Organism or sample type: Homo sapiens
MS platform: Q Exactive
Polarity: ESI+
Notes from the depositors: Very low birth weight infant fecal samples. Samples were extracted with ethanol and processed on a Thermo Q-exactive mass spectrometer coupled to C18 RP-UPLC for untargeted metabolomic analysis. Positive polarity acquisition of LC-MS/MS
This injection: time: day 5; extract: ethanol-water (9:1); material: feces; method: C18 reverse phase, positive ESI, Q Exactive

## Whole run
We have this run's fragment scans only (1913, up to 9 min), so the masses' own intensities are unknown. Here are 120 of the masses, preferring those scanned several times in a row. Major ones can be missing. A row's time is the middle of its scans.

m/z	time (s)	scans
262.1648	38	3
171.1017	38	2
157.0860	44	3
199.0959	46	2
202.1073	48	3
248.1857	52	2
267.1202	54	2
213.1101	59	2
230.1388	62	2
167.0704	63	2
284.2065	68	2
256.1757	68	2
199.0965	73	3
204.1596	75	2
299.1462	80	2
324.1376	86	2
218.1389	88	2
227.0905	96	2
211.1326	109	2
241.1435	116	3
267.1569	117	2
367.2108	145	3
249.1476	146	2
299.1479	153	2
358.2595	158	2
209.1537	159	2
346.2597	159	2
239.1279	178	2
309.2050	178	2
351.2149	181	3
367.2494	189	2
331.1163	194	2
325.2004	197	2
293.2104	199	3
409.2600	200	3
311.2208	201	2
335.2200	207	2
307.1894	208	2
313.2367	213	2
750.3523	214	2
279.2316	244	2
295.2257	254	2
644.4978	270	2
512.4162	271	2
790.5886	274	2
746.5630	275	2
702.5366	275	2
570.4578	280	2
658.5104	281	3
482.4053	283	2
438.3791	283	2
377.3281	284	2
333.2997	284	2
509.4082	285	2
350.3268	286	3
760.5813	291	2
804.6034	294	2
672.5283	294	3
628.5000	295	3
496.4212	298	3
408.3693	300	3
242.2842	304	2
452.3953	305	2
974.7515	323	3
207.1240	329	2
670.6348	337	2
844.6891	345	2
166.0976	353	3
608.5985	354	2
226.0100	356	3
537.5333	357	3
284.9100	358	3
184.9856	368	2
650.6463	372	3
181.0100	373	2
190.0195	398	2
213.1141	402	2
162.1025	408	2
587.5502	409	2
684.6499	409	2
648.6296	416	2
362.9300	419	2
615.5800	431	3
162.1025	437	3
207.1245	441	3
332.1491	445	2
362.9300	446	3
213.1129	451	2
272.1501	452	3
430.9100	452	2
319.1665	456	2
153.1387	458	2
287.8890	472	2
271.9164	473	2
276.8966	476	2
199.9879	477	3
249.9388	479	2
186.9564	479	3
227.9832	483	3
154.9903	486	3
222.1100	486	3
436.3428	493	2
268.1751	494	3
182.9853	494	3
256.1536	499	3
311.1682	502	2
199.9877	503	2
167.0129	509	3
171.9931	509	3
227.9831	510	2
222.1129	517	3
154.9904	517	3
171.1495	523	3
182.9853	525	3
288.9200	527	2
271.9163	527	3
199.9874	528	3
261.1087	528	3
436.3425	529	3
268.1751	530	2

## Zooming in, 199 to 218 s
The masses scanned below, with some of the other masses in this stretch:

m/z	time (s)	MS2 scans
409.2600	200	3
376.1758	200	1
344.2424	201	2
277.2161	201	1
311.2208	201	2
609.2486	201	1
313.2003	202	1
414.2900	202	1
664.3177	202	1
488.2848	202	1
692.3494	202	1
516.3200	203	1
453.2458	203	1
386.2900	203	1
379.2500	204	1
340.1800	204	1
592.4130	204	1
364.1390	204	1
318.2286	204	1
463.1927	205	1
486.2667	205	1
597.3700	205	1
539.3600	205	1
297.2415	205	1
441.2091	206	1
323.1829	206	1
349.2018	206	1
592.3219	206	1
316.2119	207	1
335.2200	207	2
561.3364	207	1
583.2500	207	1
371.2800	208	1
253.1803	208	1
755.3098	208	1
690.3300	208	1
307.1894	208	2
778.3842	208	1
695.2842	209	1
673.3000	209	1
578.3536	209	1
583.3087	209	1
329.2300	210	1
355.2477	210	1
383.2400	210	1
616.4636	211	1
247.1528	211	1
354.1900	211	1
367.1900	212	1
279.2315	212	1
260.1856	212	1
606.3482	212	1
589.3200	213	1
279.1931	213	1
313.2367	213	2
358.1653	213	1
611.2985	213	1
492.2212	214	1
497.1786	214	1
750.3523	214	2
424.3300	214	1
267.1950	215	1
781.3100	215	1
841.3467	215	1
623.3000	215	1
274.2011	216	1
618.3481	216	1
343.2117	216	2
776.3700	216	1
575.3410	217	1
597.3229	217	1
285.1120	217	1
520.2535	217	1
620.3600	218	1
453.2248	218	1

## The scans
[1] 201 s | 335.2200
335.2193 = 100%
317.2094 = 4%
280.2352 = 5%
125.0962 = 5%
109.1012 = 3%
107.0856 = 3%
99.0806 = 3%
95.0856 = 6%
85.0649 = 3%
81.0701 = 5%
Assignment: Best ion formula, uncertain: C18H32NaO4+.
Fragment ions: 335.2193 C18H32NaO4+ (precursor); 317.2094 C18H30NaO3+ loss of H2O; 125.0962 C8H13O+; 109.1012 C8H13+; 107.0856 C8H11+; 99.0806 C6H11O+; 95.0856 C7H11+; 85.0649 C5H9O+; 81.0701 C6H9+

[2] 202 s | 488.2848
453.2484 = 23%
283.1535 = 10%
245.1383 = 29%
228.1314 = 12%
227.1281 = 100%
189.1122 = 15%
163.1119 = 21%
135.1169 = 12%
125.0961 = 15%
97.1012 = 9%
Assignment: Best ion formula, uncertain: C24H42NO9+. This ion alone may not settle the call.
Fragment ions: 453.2484 C24H37O8+ loss of H2O + NH3; 283.1535 C15H23O5+; 245.1383 C12H21O5+; 227.1281 C12H19O4+; 189.1122 C9H17O4+; 163.1119 C11H15O+; 135.1169 C10H15+; 125.0961 C8H13O+; 97.1012 C7H13+

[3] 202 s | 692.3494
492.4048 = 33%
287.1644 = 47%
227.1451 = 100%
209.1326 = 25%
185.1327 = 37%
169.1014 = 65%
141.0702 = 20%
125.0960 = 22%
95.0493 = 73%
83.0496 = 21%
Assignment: By mass alone: 169.1014 C13H13+, 141.0702 C11H9+, 95.0493 C6H7O+, 83.0496 C5H7O+.

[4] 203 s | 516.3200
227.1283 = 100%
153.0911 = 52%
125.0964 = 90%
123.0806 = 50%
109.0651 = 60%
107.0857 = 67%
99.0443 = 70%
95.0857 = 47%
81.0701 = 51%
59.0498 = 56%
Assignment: Best ion formula, uncertain: C26H46NO9+.
Structure candidates for C26H42O9 [M+NH4]+, most likely first: 0.43 Pseudomonic acid D, CC(=CC(=O)OCCCCC=CCCC(=O)O)CC1OCC(CC2OC2C(C)C(C)O)C(O)C1O; 0.57 other
Fragment ions: 227.1283 C12H19O4+; 153.0911 C9H13O2+; 125.0964 C8H13O+; 123.0806 C8H11O+; 109.0651 C7H9O+; 107.0857 C8H11+; 99.0443 C5H7O2+; 95.0857 C7H11+; 81.0701 C6H9+; 59.0498 C3H7O+

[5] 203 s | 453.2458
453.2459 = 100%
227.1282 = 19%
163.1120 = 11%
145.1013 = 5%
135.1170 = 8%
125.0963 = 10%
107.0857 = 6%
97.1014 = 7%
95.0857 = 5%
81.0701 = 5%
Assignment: Best ion formula, uncertain: C24H37O8+. This ion alone may not settle the call.
Fragment ions: 453.2459 C24H37O8+ (precursor); 227.1282 C12H19O4+; 163.1120 C11H15O+; 145.1013 C11H13+; 135.1170 C10H15+; 125.0963 C8H13O+; 107.0857 C8H11+; 97.1014 C7H13+; 95.0857 C7H11+; 81.0701 C6H9+

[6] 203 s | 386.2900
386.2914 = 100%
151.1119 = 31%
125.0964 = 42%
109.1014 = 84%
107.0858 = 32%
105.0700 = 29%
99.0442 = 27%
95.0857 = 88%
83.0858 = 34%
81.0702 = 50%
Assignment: Ion C21H40NO5+, likely [M+H]+ of C21H39NO5; structure open.
Fragment ions: 386.2914 C21H40NO5+ (precursor); 151.1119 C10H15O+; 125.0964 C8H13O+; 109.1014 C8H13+; 107.0858 C8H11+; 105.0700 C8H9+; 99.0442 C5H7O2+; 95.0857 C7H11+; 83.0858 C6H11+; 81.0702 C6H9+

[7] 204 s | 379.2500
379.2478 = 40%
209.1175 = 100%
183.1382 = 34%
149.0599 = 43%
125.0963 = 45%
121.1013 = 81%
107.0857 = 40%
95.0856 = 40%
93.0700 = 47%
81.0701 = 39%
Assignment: Ion C22H35O5+, likely [M+H]+ of C22H34O5; structure open.
Fragment ions: 379.2478 C22H35O5+ (precursor); 209.1175 C12H17O3+ loss of C10H18O2; 183.1382 C11H19O2+ loss of C11H16O3; 149.0599 C9H9O2+; 125.0963 C8H13O+; 121.1013 C9H13+; 107.0857 C8H11+; 95.0856 C7H11+; 93.0700 C7H9+; 81.0701 C6H9+

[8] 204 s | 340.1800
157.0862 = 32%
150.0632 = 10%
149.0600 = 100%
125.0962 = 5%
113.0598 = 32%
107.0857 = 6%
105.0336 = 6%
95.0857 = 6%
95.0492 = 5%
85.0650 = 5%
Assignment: By mass alone: 107.0857 C8H11+, 95.0857 C7H11+, 85.0650 C5H9O+.

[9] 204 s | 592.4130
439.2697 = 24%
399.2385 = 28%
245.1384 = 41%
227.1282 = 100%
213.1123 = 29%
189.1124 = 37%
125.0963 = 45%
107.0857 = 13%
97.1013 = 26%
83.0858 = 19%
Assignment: By mass alone: 125.0963 C8H13O+, 107.0857 C8H11+, 97.1013 C7H13+, 83.0858 C6H11+.

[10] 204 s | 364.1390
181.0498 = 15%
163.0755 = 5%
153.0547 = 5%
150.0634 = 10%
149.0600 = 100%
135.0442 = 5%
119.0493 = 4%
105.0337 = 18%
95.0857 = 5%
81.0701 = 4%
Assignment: Ion C18H22NO7+, likely [M+NH4]+ of C18H18O7; structure open.
Fragment ions: 181.0498 C9H9O4+ loss of C9H13NO3; 163.0755 C10H11O2+; 153.0547 C8H9O3+; 149.0600 C9H9O2+; 135.0442 C8H7O2+; 119.0493 C8H7O+; 105.0337 C7H5O+; 95.0857 C7H11+; 81.0701 C6H9+

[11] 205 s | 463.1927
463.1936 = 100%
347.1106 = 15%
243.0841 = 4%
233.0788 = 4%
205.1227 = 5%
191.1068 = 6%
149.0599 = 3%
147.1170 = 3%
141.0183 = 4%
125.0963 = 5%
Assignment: Best ion formula, uncertain: C22H32NaO9+. This scan alone may not settle the call.
Fragment ions: 463.1936 C22H32NaO9+ (precursor); 347.1106 C16H20NaO7+ loss of C6H12O2; 243.0841 C9H16NaO6+; 233.0788 C11H14NaO4+; 205.1227 C13H17O2+; 191.1068 C12H15O2+; 149.0599 C9H9O2+; 147.1170 C11H15+; 141.0183 C6H5O4+; 125.0963 C8H13O+

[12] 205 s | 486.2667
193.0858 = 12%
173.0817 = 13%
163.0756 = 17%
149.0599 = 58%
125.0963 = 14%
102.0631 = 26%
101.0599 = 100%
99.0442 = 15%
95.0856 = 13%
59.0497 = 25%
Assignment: By mass alone: 125.0963 C8H13O+, 101.0599 C5H9O2+, 99.0442 C5H7O2+, 95.0856 C7H11+, 59.0497 C3H7O+. Candidate ion formulas, none certain: C28H40NO4S+, score 0.23.

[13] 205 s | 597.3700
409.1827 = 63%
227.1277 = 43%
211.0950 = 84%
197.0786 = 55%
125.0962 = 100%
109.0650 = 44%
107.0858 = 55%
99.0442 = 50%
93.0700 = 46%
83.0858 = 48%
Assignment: By mass alone: 109.0650 C7H9O+, 107.0858 C8H11+, 99.0442 C5H7O2+, 93.0700 C7H9+, 83.0858 C6H11+.

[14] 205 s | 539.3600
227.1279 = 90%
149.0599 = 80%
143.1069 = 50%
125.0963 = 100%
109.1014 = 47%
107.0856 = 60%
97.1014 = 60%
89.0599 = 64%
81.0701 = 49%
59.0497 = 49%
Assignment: Best ion formula, uncertain: C30H51O8+.
Fragment ions: 227.1279 C12H19O4+; 149.0599 C9H9O2+; 143.1069 C8H15O2+; 125.0963 C8H13O+; 109.1014 C8H13+; 107.0856 C8H11+; 97.1014 C7H13+; 81.0701 C6H9+; 59.0497 C3H7O+

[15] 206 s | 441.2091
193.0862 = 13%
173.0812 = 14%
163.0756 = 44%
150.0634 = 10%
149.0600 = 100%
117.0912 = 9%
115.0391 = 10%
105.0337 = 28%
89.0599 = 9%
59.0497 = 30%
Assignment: Best ion formula, uncertain: C22H33O9+.
Fragment ions: 193.0862 C11H13O3+; 173.0812 C8H13O4+; 163.0756 C10H11O2+; 149.0600 C9H9O2+; 117.0912 C6H13O2+; 115.0391 C5H7O3+; 105.0337 C7H5O+; 89.0599 C4H9O2+; 59.0497 C3H7O+

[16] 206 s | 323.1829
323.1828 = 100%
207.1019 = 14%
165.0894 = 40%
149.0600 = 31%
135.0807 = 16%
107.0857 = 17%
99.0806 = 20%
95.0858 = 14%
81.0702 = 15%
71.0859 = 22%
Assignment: Best ion formula, uncertain: C16H28NaO5+. This ion alone may not settle the call.
Fragment ions: 323.1828 C16H28NaO5+ (precursor); 165.0894 C8H14NaO2+ loss of C8H14O3; 149.0600 C9H9O2+; 135.0807 C9H11O+; 107.0857 C8H11+; 99.0806 C6H11O+; 95.0858 C7H11+; 81.0702 C6H9+; 71.0859 C5H11+

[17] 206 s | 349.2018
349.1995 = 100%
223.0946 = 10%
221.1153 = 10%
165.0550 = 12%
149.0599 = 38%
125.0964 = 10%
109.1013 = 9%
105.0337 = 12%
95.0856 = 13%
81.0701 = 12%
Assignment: Best ion formula, uncertain: C20H29O5+. This scan alone may not settle the call.
Fragment ions: 349.1995 C20H29O5+ (precursor); 165.0550 C9H9O3+ loss of C11H20O2; 149.0599 C9H9O2+; 125.0964 C8H13O+; 109.1013 C8H13+; 105.0337 C7H5O+; 95.0856 C7H11+; 81.0701 C6H9+

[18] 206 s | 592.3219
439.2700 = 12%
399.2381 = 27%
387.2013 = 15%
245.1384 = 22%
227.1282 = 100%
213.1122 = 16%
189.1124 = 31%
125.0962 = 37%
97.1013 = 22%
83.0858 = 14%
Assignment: By mass alone: 125.0962 C8H13O+, 97.1013 C7H13+, 83.0858 C6H11+. Candidate ion formulas, none certain: C30H46N3O9+, score 0.10.

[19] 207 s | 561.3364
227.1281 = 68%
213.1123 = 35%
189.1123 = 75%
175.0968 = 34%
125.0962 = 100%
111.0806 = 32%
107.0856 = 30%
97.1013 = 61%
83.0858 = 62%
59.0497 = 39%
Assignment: Best ion formula, uncertain: C30H50NaO8+. This ion alone may not settle the call.
Fragment ions: 227.1281 C12H19O4+; 213.1123 C11H17O4+; 189.1123 C9H17O4+; 175.0968 C8H15O4+; 125.0962 C8H13O+; 111.0806 C7H11O+; 107.0856 C8H11+; 97.1013 C7H13+; 83.0858 C6H11+; 59.0497 C3H7O+

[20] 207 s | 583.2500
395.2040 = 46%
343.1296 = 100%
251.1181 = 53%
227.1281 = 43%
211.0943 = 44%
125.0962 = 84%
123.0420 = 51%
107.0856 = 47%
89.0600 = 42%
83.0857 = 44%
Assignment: By mass alone: 107.0856 C8H11+, 89.0600 C4H9O2+, 83.0857 C6H11+.

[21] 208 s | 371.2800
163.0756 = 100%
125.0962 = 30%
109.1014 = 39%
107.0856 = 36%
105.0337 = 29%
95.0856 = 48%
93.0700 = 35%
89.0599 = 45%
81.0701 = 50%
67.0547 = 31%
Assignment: A weak lead: MG 18:2;O, C21H38O5, [M+H]+.
Fragment ions: 163.0756 C10H11O2+; 125.0962 C8H13O+; 109.1014 C8H13+; 107.0856 C8H11+; 105.0337 C7H5O+; 95.0856 C7H11+; 93.0700 C7H9+; 81.0701 C6H9+; 67.0547 C5H7+

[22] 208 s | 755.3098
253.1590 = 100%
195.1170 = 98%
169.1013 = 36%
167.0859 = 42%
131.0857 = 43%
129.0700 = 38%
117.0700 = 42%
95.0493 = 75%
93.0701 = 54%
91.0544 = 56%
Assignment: Best ion formula, uncertain: C34H52NaO17+. This ion alone may not settle the call.
Fragment ions: 253.1590 C18H21O+; 195.1170 C15H15+; 169.1013 C13H13+; 167.0859 C13H11+; 131.0857 C10H11+; 129.0700 C10H9+; 117.0700 C9H9+; 95.0493 C6H7O+; 93.0701 C7H9+; 91.0544 C7H7+

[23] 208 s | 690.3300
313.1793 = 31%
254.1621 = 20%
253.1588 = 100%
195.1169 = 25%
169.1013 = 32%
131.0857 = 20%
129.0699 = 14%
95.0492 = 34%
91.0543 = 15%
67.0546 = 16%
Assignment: Ion C32H52NO15+, likely [M+NH4]+ of C32H48O15; structure open.
Fragment ions: 313.1793 C20H25O3+; 253.1588 C18H21O+; 195.1169 C15H15+; 169.1013 C13H13+; 131.0857 C10H11+; 129.0699 C10H9+; 95.0492 C6H7O+; 91.0543 C7H7+; 67.0546 C5H7+

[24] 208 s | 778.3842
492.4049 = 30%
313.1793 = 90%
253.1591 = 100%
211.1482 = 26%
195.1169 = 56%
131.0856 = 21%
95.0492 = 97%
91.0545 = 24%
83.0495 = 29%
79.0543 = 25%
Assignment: By mass alone: 131.0856 C10H11+, 91.0545 C7H7+, 83.0495 C5H7O+, 79.0543 C6H7+.

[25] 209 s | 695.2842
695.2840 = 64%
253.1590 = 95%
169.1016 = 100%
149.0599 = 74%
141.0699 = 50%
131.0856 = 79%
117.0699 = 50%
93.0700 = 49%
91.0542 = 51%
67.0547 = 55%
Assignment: Appears at about the same time as scan 23, and together they fit one molecule, C32H48O15, as [M+NH4]+ there and [M+Na]+ here. Without that clue: By mass alone: 169.1016 C13H13+, 141.0699 C11H9+, 131.0856 C10H11+, 117.0699 C9H9+, 93.0700 C7H9+, 91.0542 C7H7+, 67.0547 C5H7+. Candidate ion formulas, none certain: C41H43O10+, score 0.47.

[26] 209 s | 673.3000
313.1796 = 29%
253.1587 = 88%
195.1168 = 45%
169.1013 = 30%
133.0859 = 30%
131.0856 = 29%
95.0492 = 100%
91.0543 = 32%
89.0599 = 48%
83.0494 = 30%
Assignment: By mass alone: 169.1013 C13H13+, 131.0856 C10H11+, 91.0543 C7H7+, 89.0599 C4H9O2+, 83.0494 C5H7O+. Candidate ion formulas, none certain: C39H45O10+, score 0.47.

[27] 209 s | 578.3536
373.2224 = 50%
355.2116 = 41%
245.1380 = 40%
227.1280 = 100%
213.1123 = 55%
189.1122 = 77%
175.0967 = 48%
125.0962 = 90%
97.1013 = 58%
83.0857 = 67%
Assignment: Best ion formula, uncertain: C28H52NO11+.
Fragment ions: 373.2224 C19H33O7+; 355.2116 C19H31O6+; 245.1380 C12H21O5+; 227.1280 C12H19O4+; 213.1123 C11H17O4+; 189.1122 C9H17O4+; 175.0967 C8H15O4+; 125.0962 C8H13O+; 97.1013 C7H13+; 83.0857 C6H11+

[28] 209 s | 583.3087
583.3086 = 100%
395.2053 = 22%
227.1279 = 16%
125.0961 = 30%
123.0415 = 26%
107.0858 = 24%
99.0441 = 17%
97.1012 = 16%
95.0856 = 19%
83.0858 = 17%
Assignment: Best ion formula, uncertain: C28H48NaO11+.
Fragment ions: 583.3086 C28H48NaO11+ (precursor); 227.1279 C12H19O4+; 125.0961 C8H13O+; 123.0415 C5H8NaO2+; 107.0858 C8H11+; 99.0441 C5H7O2+; 97.1012 C7H13+; 95.0856 C7H11+; 83.0858 C6H11+

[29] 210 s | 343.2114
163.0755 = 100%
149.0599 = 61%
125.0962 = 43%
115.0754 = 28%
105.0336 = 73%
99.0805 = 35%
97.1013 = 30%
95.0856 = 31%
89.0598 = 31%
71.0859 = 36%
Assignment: The ion is C18H31O6+. This scan alone may not settle the call.
Fragment ions: 163.0755 C10H11O2+; 149.0599 C9H9O2+; 125.0962 C8H13O+; 115.0754 C6H11O2+; 105.0336 C7H5O+; 99.0805 C6H11O+; 97.1013 C7H13+; 95.0856 C7H11+; 89.0598 C4H9O2+; 71.0859 C5H11+

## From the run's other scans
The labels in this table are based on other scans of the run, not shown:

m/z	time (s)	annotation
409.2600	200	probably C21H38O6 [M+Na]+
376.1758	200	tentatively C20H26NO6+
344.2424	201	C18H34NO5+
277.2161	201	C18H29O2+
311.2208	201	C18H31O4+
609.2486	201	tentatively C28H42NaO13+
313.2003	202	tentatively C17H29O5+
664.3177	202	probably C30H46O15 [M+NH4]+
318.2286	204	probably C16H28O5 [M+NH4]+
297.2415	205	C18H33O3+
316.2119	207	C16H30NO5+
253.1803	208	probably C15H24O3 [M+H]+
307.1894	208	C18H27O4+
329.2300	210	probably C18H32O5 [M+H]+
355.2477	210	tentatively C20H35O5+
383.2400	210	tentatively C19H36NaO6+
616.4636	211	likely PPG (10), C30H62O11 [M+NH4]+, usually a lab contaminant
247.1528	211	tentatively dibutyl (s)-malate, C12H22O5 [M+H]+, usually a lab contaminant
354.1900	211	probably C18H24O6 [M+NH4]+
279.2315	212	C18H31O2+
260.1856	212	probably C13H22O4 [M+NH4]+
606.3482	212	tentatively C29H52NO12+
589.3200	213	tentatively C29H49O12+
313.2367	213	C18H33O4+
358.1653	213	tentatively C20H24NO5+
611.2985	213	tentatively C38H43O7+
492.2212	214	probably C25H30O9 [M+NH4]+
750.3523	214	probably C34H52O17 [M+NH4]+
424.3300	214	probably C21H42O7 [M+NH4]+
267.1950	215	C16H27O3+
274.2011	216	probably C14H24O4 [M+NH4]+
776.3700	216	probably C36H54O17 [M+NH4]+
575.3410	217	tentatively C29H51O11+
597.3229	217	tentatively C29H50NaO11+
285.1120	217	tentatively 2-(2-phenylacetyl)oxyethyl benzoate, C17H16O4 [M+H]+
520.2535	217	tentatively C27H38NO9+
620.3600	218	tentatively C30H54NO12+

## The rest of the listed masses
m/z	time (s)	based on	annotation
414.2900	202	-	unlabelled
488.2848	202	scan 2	tentatively C24H42NO9+
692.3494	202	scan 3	unlabelled
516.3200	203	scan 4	tentatively C26H46NO9+
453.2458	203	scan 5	tentatively C24H37O8+
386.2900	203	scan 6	probably C21H39NO5 [M+H]+
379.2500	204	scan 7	probably C22H34O5 [M+H]+
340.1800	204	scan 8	unlabelled
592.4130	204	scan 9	unlabelled
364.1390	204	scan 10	probably C18H18O7 [M+NH4]+
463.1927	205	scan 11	tentatively C22H32NaO9+
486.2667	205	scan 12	unlabelled
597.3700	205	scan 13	unlabelled
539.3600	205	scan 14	tentatively C30H51O8+
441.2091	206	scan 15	tentatively C22H33O9+
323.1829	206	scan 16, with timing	probably [M+Na]+ of the molecule that gives 318.2286 (C16H28O5)
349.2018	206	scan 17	tentatively C20H29O5+
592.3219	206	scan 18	unlabelled
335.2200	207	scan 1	tentatively C18H32NaO4+
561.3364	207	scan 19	tentatively C30H50NaO8+
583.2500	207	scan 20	unlabelled
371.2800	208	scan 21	tentatively MG 18:2;O, C21H38O5 [M+H]+
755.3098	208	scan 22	tentatively C34H52NaO17+
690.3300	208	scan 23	probably C32H48O15 [M+NH4]+
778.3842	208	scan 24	unlabelled
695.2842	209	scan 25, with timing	probably [M+Na]+ of the molecule that gives 690.3300 (C32H48O15)
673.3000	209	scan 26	unlabelled
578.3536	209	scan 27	tentatively C28H52NO11+
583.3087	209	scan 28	tentatively C28H48NaO11+
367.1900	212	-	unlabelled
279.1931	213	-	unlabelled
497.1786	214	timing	probably [M+Na]+ of the molecule that gives 492.2212 (C25H30O9)
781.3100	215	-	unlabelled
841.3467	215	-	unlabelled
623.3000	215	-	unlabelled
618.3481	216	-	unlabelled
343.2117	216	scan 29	probably C18H31O6+
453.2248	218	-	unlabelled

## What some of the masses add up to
- At 204 s, 2 masses probably come from one molecule, C16H28O5: 318.2286 [M+NH4]+ and 323.1829 [M+Na]+.
- At 208 s, 2 masses probably come from one molecule, C32H48O15: 690.3300 [M+NH4]+ and 695.2842 [M+Na]+.
- At 214 s, 2 masses probably come from one molecule, C25H30O9: 492.2212 [M+NH4]+ and 497.1786 [M+Na]+.